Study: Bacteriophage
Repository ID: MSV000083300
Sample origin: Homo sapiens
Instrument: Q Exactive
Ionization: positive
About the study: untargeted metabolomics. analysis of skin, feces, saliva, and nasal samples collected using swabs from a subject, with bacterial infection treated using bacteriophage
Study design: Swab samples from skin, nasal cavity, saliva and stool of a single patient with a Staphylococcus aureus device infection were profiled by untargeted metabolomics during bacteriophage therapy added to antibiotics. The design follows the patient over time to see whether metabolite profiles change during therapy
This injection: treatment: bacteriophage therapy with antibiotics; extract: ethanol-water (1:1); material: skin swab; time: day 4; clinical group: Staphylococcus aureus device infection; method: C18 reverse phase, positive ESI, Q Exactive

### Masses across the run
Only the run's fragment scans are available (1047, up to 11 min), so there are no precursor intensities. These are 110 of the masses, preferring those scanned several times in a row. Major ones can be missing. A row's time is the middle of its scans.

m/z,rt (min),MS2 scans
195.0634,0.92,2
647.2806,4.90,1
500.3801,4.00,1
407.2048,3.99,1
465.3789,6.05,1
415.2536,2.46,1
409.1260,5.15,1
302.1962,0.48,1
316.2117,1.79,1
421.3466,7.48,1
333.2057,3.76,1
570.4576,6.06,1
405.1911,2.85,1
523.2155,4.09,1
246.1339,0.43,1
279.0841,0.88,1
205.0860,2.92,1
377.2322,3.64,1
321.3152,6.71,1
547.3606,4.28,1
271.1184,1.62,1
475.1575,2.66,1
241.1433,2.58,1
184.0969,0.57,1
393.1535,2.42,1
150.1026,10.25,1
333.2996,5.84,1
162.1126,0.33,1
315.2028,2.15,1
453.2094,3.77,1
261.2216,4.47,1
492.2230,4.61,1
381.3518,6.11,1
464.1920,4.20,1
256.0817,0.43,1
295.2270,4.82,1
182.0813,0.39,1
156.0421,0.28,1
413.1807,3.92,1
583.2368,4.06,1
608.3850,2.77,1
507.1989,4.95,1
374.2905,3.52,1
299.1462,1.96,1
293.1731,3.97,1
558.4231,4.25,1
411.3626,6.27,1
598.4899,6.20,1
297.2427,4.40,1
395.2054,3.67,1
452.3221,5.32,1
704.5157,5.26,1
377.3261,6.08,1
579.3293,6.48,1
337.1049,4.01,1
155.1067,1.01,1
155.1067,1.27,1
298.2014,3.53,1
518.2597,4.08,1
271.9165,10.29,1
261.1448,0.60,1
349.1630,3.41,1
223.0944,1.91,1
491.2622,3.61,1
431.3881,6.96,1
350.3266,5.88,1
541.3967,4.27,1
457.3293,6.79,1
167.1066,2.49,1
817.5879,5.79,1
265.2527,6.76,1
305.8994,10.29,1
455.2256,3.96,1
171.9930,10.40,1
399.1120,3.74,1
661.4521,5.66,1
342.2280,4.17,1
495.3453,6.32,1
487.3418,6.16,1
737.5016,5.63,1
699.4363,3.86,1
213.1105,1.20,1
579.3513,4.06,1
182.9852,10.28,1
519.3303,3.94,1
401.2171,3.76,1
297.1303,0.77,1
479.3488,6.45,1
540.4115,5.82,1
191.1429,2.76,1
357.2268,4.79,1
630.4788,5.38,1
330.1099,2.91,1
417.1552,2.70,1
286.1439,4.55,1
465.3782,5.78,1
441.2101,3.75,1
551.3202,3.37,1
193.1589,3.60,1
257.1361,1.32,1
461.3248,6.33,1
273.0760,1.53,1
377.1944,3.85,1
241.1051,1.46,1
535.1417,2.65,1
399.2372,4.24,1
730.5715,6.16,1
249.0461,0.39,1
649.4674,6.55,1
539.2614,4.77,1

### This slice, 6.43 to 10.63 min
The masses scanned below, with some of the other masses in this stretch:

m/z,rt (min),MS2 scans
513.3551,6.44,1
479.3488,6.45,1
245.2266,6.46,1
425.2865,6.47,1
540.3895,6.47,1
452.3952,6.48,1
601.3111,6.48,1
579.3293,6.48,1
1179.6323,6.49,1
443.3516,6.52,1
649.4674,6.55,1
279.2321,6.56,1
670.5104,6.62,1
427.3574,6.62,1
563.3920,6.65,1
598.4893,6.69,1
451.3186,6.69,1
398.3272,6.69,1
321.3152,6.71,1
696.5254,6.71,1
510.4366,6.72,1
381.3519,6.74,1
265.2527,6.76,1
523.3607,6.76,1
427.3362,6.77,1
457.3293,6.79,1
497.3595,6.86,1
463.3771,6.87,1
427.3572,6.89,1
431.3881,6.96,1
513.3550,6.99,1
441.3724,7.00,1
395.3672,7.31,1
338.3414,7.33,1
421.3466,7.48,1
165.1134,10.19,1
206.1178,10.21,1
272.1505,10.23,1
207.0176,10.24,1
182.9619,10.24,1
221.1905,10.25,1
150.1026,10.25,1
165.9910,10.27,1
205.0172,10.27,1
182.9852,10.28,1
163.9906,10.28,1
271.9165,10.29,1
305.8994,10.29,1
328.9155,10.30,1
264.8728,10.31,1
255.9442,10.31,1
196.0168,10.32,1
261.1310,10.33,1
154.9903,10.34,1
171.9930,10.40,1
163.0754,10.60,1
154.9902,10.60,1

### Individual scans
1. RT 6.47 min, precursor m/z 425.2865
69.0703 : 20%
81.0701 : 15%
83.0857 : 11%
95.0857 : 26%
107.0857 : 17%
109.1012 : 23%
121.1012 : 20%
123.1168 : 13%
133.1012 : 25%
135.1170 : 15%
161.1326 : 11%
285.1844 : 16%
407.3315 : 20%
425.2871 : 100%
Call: By mass alone: 161.1326 C12H17+, 135.1170 C10H15+, 133.1012 C10H13+, 123.1168 C9H15+, 121.1012 C9H13+, 109.1012 C8H13+, 107.0857 C8H11+, 95.0857 C7H11+, 83.0857 C6H11+, 81.0701 C6H9+, 69.0703 C5H9+.

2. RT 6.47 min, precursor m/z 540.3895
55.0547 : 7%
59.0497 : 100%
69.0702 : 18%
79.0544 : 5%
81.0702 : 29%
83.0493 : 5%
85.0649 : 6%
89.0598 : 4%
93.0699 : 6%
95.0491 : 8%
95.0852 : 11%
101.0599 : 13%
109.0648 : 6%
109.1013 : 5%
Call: Tentative composition C30H54NO7+. The call may need more than this one scan.
Peak assignments:
109.1013 = C8H13+
109.0648 = C7H9O+
101.0599 = C5H9O2+
95.0852 = C7H11+
95.0491 = C6H7O+
93.0699 = C7H9+
85.0649 = C5H9O+
83.0493 = C5H7O+
81.0702 = C6H9+
79.0544 = C6H7+
69.0702 = C5H9+
59.0497 = C3H7O+
55.0547 = C4H7+

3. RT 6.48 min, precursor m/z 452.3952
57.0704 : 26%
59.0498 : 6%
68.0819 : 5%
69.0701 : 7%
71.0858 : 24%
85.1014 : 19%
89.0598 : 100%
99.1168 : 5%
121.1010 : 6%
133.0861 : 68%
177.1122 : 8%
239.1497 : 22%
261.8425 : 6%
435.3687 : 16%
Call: [M+NH4]+ of C24H50O6; a weak lead is CCCCCCCCCCCCCCOCCOCCOCCOCCOCCO or something close to it.
Peak assignments:
435.3687 = C24H51O6+ loss of NH3
239.1497 = C10H23O6+
121.1010 = C9H13+
99.1168 = C7H15+
85.1014 = C6H13+
71.0858 = C5H11+
69.0701 = C5H9+
59.0498 = C3H7O+
57.0704 = C4H9+

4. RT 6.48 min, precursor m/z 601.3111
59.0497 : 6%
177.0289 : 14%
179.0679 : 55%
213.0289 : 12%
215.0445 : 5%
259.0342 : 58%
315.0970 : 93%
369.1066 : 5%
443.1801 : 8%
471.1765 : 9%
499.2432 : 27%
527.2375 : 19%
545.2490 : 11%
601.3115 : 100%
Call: Ion C28H51NaO10P+, likely [M+Na]+ of C28H51O10P; structure open.
Peak assignments:
601.3115 = precursor
545.2490 = C24H43NaO10P+ loss of C4H8
527.2375 = C24H41NaO9P+ loss of C4H10O
499.2432 = C23H41NaO8P+
471.1765 = C20H33NaO9P+
443.1801 = C19H33NaO8P+
369.1066 = C15H23NaO7P+
315.0970 = C12H21NaO6P+
259.0342 = C8H13NaO6P+
215.0445 = C7H13NaO4P+
213.0289 = C7H11NaO4P+
179.0679 = C8H12NaO3+
177.0289 = C4H11NaO4P+
59.0497 = C3H7O+

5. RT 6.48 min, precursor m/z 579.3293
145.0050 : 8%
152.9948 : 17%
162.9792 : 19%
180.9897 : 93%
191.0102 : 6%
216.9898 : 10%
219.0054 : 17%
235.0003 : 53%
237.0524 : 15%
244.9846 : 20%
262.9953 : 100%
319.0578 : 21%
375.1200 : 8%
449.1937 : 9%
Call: Comes out with scan 4, and the two masses fit one molecule, C28H51O10P, as [M+Na]+ there and [M+H]+ here. The ion is then C28H52O10P+.
Peak assignments:
449.1937 = C20H34O9P+
262.9953 = C8H8O8P+
244.9846 = C8H6O7P+
237.0524 = C8H14O6P+
235.0003 = C7H8O7P+
219.0054 = C7H8O6P+
216.9898 = C7H6O6P+
191.0102 = C6H8O5P+
180.9897 = C4H6O6P+
162.9792 = C4H4O5P+
152.9948 = C3H6O5P+
145.0050 = C5H6O3P+

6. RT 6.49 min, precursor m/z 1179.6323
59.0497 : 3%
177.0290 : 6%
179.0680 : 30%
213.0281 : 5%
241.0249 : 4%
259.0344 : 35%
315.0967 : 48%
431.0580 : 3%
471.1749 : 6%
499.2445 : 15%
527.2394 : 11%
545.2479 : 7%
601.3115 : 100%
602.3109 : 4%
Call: Appears at about the same time as scan 4, and together they fit one molecule, C28H51O10P, as [M+Na]+ there and [2M+Na]+ here. So this ion is probably C56H102NaO20P2+.
Peak assignments:
315.0967 = C12H21NaO6P+
259.0344 = C8H13NaO6P+
213.0281 = C7H11NaO4P+
179.0680 = C8H12NaO3+
177.0290 = C4H11NaO4P+

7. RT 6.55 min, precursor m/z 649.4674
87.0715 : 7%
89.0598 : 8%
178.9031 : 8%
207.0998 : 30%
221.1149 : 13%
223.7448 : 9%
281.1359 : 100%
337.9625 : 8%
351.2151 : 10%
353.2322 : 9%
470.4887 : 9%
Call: Ion C36H66NaO8+, likely [M+Na]+ of C36H66O8; structure open.
Peak assignments:
353.2322 = C20H33O5+
351.2151 = C18H32NaO5+
281.1359 = C13H22NaO5+
221.1149 = C11H18NaO3+
207.0998 = C10H16NaO3+
Structure candidates for C36H66O8 [M+Na]+, most likely first:
CCCCCC=CCC(O)C(O)CCCCCCCC(=O)OOOC(=O)CCCCCCCC=CCC(O)CCCCCC (in silico) 10%
something else 90%

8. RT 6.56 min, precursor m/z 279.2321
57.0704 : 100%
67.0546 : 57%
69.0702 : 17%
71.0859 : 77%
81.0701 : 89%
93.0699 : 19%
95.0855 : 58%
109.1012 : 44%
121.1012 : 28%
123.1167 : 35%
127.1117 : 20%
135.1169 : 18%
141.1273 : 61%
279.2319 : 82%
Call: The ion is C18H31O2+.
Peak assignments:
279.2319 = precursor
141.1273 = C9H17O+
135.1169 = C10H15+
127.1117 = C8H15O+
123.1167 = C9H15+
121.1012 = C9H13+
109.1012 = C8H13+
95.0855 = C7H11+
93.0699 = C7H9+
81.0701 = C6H9+
71.0859 = C5H11+
69.0702 = C5H9+
67.0546 = C5H7+
57.0704 = C4H9+

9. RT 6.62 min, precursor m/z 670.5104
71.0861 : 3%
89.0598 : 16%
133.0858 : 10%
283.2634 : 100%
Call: [M+NH4]+ of C34H68O11; probably CCCCCCCCCCCCCCCC(=O)OCCOCCOCCOCCOCCOCCOCCOCCOCCO or a near isomer.
Peak assignments:
283.2634 = C18H35O2+
133.0858 = C6H13O3+
89.0598 = C4H9O2+

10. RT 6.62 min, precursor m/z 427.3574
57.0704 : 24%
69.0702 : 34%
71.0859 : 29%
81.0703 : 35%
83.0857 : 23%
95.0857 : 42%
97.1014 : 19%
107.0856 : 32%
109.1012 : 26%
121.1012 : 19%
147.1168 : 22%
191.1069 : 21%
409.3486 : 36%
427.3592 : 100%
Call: The ion is C29H47O2+.
Peak assignments:
427.3592 = precursor
191.1069 = C12H15O2+
147.1168 = C11H15+
121.1012 = C9H13+
109.1012 = C8H13+
107.0856 = C8H11+
97.1014 = C7H13+
95.0857 = C7H11+
83.0857 = C6H11+
81.0703 = C6H9+
71.0859 = C5H11+
69.0702 = C5H9+
57.0704 = C4H9+

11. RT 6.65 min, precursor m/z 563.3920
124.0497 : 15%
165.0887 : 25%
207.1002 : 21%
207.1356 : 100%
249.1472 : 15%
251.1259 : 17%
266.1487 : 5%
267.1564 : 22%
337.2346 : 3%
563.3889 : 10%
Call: No annotation.

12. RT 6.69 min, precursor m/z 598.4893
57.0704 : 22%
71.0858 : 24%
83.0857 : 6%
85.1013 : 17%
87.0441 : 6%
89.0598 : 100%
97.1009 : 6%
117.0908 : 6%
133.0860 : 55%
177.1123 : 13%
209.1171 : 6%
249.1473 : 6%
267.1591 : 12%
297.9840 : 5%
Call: [M+NH4]+ of C31H64O9; a weak lead is CCCCCCCCCCCCCCCOCCOCCOCCOCCOCCOCCOCCOCCO or something close to it.
Peak assignments:
267.1591 = C15H23O4+
209.1171 = C12H17O3+
117.0908 = C6H13O2+
97.1009 = C7H13+
87.0441 = C4H7O2+
85.1013 = C6H13+
83.0857 = C6H11+
71.0858 = C5H11+
57.0704 = C4H9+

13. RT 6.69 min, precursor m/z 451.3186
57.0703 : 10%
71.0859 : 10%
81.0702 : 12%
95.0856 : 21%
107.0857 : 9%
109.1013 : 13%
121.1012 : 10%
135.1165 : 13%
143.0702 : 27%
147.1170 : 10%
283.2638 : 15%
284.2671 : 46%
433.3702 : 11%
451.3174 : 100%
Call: By mass alone: 147.1170 C11H15+, 143.0702 C7H11O3+, 135.1165 C10H15+, 121.1012 C9H13+, 109.1013 C8H13+, 107.0857 C8H11+, 95.0856 C7H11+, 81.0702 C6H9+, 71.0859 C5H11+, 57.0703 C4H9+.

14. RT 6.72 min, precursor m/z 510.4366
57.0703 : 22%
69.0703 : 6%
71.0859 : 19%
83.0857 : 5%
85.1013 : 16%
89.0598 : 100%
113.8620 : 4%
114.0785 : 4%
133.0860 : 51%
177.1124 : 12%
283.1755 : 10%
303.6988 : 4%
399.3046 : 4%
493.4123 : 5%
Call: [M+NH4]+ of C27H56O7; a weak lead is CCCCCCCCCCCCCCCOCCOCCOCCOCCOCCOCCO or something close to it. Class: Organooxygen compounds.
Peak assignments:
283.1755 = C12H27O7+
85.1013 = C6H13+
83.0857 = C6H11+
71.0859 = C5H11+
69.0703 = C5H9+
57.0703 = C4H9+

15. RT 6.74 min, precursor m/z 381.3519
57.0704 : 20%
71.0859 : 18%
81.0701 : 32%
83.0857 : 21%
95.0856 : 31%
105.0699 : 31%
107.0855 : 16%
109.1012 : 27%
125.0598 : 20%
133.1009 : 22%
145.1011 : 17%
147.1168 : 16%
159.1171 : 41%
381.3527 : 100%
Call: Ion C28H45+, likely [M+H-2H2O]+ of C28H48O2; structure open. Class: Steroids and steroid derivatives.
Peak assignments:
381.3527 = precursor
159.1171 = C12H15+
147.1168 = C11H15+
145.1011 = C11H13+
133.1009 = C10H13+
109.1012 = C8H13+
107.0855 = C8H11+
105.0699 = C8H9+
95.0856 = C7H11+
83.0857 = C6H11+
81.0701 = C6H9+
71.0859 = C5H11+
57.0704 = C4H9+

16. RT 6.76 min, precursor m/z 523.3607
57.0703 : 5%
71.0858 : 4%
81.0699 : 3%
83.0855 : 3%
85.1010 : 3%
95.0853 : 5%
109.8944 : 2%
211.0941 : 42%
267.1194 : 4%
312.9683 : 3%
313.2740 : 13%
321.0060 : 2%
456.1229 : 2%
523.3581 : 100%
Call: Tentative composition C28H52NaO7+.
Peak assignments:
523.3581 = precursor
313.2740 = C19H37O3+
211.0941 = C9H16NaO4+
95.0853 = C7H11+
85.1010 = C6H13+
83.0855 = C6H11+
81.0699 = C6H9+
71.0858 = C5H11+
57.0703 = C4H9+

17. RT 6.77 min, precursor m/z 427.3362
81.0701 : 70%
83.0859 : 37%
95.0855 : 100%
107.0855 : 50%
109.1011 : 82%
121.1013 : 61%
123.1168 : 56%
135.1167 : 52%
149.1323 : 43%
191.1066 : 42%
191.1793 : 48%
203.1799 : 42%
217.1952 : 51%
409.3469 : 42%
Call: Tentative formulas, best first: C32H43+, score 0.67. Assuming C32H43+: assigned ions: 217.1952 C16H25+, 203.1799 C15H23+, 191.1793 C14H23+, 149.1323 C11H17+, 135.1167 C10H15+, 123.1168 C9H15+, 121.1013 C9H13+, 109.1011 C8H13+, 107.0855 C8H11+, 95.0855 C7H11+, 83.0859 C6H11+, 81.0701 C6H9+.

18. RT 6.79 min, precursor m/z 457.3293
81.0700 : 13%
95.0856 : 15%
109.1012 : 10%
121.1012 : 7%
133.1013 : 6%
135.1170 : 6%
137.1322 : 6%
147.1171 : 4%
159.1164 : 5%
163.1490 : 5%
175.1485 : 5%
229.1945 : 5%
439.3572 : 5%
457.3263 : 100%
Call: By mass alone: 159.1164 C12H15+, 147.1171 C11H15+, 137.1322 C10H17+, 135.1170 C10H15+, 133.1013 C10H13+, 121.1012 C9H13+, 109.1012 C8H13+, 95.0856 C7H11+, 81.0700 C6H9+.

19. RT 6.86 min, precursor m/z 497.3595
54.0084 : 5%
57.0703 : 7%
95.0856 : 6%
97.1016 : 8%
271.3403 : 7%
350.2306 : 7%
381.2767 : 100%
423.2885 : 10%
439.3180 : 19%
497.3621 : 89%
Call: By mass alone: 97.1016 C7H13+, 95.0856 C7H11+, 57.0703 C4H9+. Tentative formulas, best first: C25H54O7P+, score 0.46; C30H50NaO4+, score 0.29.

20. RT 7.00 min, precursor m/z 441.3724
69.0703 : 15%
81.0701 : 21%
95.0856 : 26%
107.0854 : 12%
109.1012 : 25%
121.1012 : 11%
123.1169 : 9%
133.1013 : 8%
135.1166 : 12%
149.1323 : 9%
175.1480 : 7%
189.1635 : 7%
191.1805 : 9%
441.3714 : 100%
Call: Ion C30H49O2+, likely [M+H]+ of C30H48O2; structure open. Class: Prenol lipids.
Peak assignments:
441.3714 = precursor
191.1805 = C14H23+
189.1635 = C14H21+
175.1480 = C13H19+
149.1323 = C11H17+
135.1166 = C10H15+
133.1013 = C10H13+
123.1169 = C9H15+
121.1012 = C9H13+
109.1012 = C8H13+
107.0854 = C8H11+
95.0856 = C7H11+
81.0701 = C6H9+
69.0703 = C5H9+
Structure candidates for C30H48O2 [M+H]+, most likely first:
CC1CCC(=O)C2C3(C)CCC4(C)C5CC(C)(C)CCC5(C)CCC4(C)C3CCC12C=O 8%
CC1C(=O)CCC2C3(C)CCC4(C)C5CC(C)(C)CCC5(C)CCC4(C)C3CCC12C=O 4%
CC1=C(O)C(=O)CC2C1(C)CCC1C2(C)CCC2(C)C3CC(C)(C)CCC3(C)CCC12C 3%
something else 85%

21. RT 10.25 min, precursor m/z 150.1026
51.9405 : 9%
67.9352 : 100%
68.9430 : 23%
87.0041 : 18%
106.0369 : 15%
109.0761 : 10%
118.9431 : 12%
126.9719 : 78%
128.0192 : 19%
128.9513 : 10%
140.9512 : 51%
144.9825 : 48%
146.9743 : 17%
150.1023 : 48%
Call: Tentative composition C8H12N3+. May be an in-source fragment. Much of the strong signal is not assigned to this ion.

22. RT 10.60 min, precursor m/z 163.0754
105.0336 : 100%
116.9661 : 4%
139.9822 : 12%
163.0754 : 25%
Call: The ion is C10H11O2+.
Peak assignments:
163.0754 = precursor
105.0336 = C7H5O+ loss of C3H6O
Structure candidates for C10H10O2 [M+H]+, most likely first:
Allyl benzoate, C=CCOC(=O)c1ccccc1 30%
Benzoylacetone, CC(=O)CC(=O)c1ccccc1 17%
something else 53%

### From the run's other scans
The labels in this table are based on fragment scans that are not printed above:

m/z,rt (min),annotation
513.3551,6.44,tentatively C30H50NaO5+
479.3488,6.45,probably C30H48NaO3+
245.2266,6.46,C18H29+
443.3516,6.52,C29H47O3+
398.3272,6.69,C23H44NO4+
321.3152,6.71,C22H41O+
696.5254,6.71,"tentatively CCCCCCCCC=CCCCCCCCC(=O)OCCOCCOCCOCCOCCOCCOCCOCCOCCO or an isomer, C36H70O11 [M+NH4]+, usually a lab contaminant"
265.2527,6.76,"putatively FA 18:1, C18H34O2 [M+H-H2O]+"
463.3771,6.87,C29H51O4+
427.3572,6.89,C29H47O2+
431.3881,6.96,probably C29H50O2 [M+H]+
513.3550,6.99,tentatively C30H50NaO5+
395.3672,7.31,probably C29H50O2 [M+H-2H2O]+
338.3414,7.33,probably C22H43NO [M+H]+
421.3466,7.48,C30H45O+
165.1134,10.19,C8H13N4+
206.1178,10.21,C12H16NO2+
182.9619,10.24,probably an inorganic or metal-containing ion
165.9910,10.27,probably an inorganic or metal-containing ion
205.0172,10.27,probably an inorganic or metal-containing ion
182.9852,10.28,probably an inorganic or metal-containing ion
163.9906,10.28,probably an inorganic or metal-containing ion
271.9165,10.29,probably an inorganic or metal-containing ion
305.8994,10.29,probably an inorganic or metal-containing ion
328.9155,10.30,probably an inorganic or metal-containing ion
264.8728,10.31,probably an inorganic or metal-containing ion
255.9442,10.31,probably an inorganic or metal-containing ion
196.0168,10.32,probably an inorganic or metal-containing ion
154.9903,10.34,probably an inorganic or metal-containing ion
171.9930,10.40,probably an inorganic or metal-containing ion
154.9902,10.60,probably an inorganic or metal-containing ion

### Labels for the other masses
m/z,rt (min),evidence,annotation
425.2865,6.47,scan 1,not assigned
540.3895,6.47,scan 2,tentatively C30H54NO7+
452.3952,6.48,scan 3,"tentatively CCCCCCCCCCCCCCOCCOCCOCCOCCOCCO or an isomer, C24H50O6 [M+NH4]+, usually a lab contaminant"
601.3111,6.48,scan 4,probably C28H51O10P [M+Na]+
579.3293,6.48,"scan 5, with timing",probably [M+H]+ of the molecule that gives 601.3111 (C28H51O10P)
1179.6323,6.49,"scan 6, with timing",probably [2M+Na]+ of the molecule that gives 601.3111 (C28H51O10P)
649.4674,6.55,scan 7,probably C36H66O8 [M+Na]+
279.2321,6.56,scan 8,C18H31O2+
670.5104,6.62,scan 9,"likely CCCCCCCCCCCCCCCC(=O)OCCOCCOCCOCCOCCOCCOCCOCCOCCO or an isomer, C34H68O11 [M+NH4]+, usually a lab contaminant"
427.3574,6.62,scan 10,C29H47O2+
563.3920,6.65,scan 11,not assigned
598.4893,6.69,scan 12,"tentatively CCCCCCCCCCCCCCCOCCOCCOCCOCCOCCOCCOCCOCCO or an isomer, C31H64O9 [M+NH4]+, usually a lab contaminant"
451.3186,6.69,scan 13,not assigned
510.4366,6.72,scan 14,"tentatively CCCCCCCCCCCCCCCOCCOCCOCCOCCOCCOCCO or an isomer, C27H56O7 [M+NH4]+, usually a lab contaminant"
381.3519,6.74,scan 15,probably C28H48O2 [M+H-2H2O]+
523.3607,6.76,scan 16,tentatively C28H52NaO7+
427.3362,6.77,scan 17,not assigned
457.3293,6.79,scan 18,not assigned
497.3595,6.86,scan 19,not assigned
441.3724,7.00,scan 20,probably C30H48O2 [M+H]+
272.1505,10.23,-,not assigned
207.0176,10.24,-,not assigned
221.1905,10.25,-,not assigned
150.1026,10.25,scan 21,tentatively C8H12N3+ (the spectrum may be mixed)
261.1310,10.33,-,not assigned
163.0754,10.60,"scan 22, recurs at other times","C10H11O2+ (perhaps background, or a peak's tail)"

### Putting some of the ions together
- At 6.48 min, 3 masses probably come from one molecule, C28H51O10P: 601.3111 [M+Na]+, 579.3293 [M+H]+ and 1179.6323 [2M+Na]+.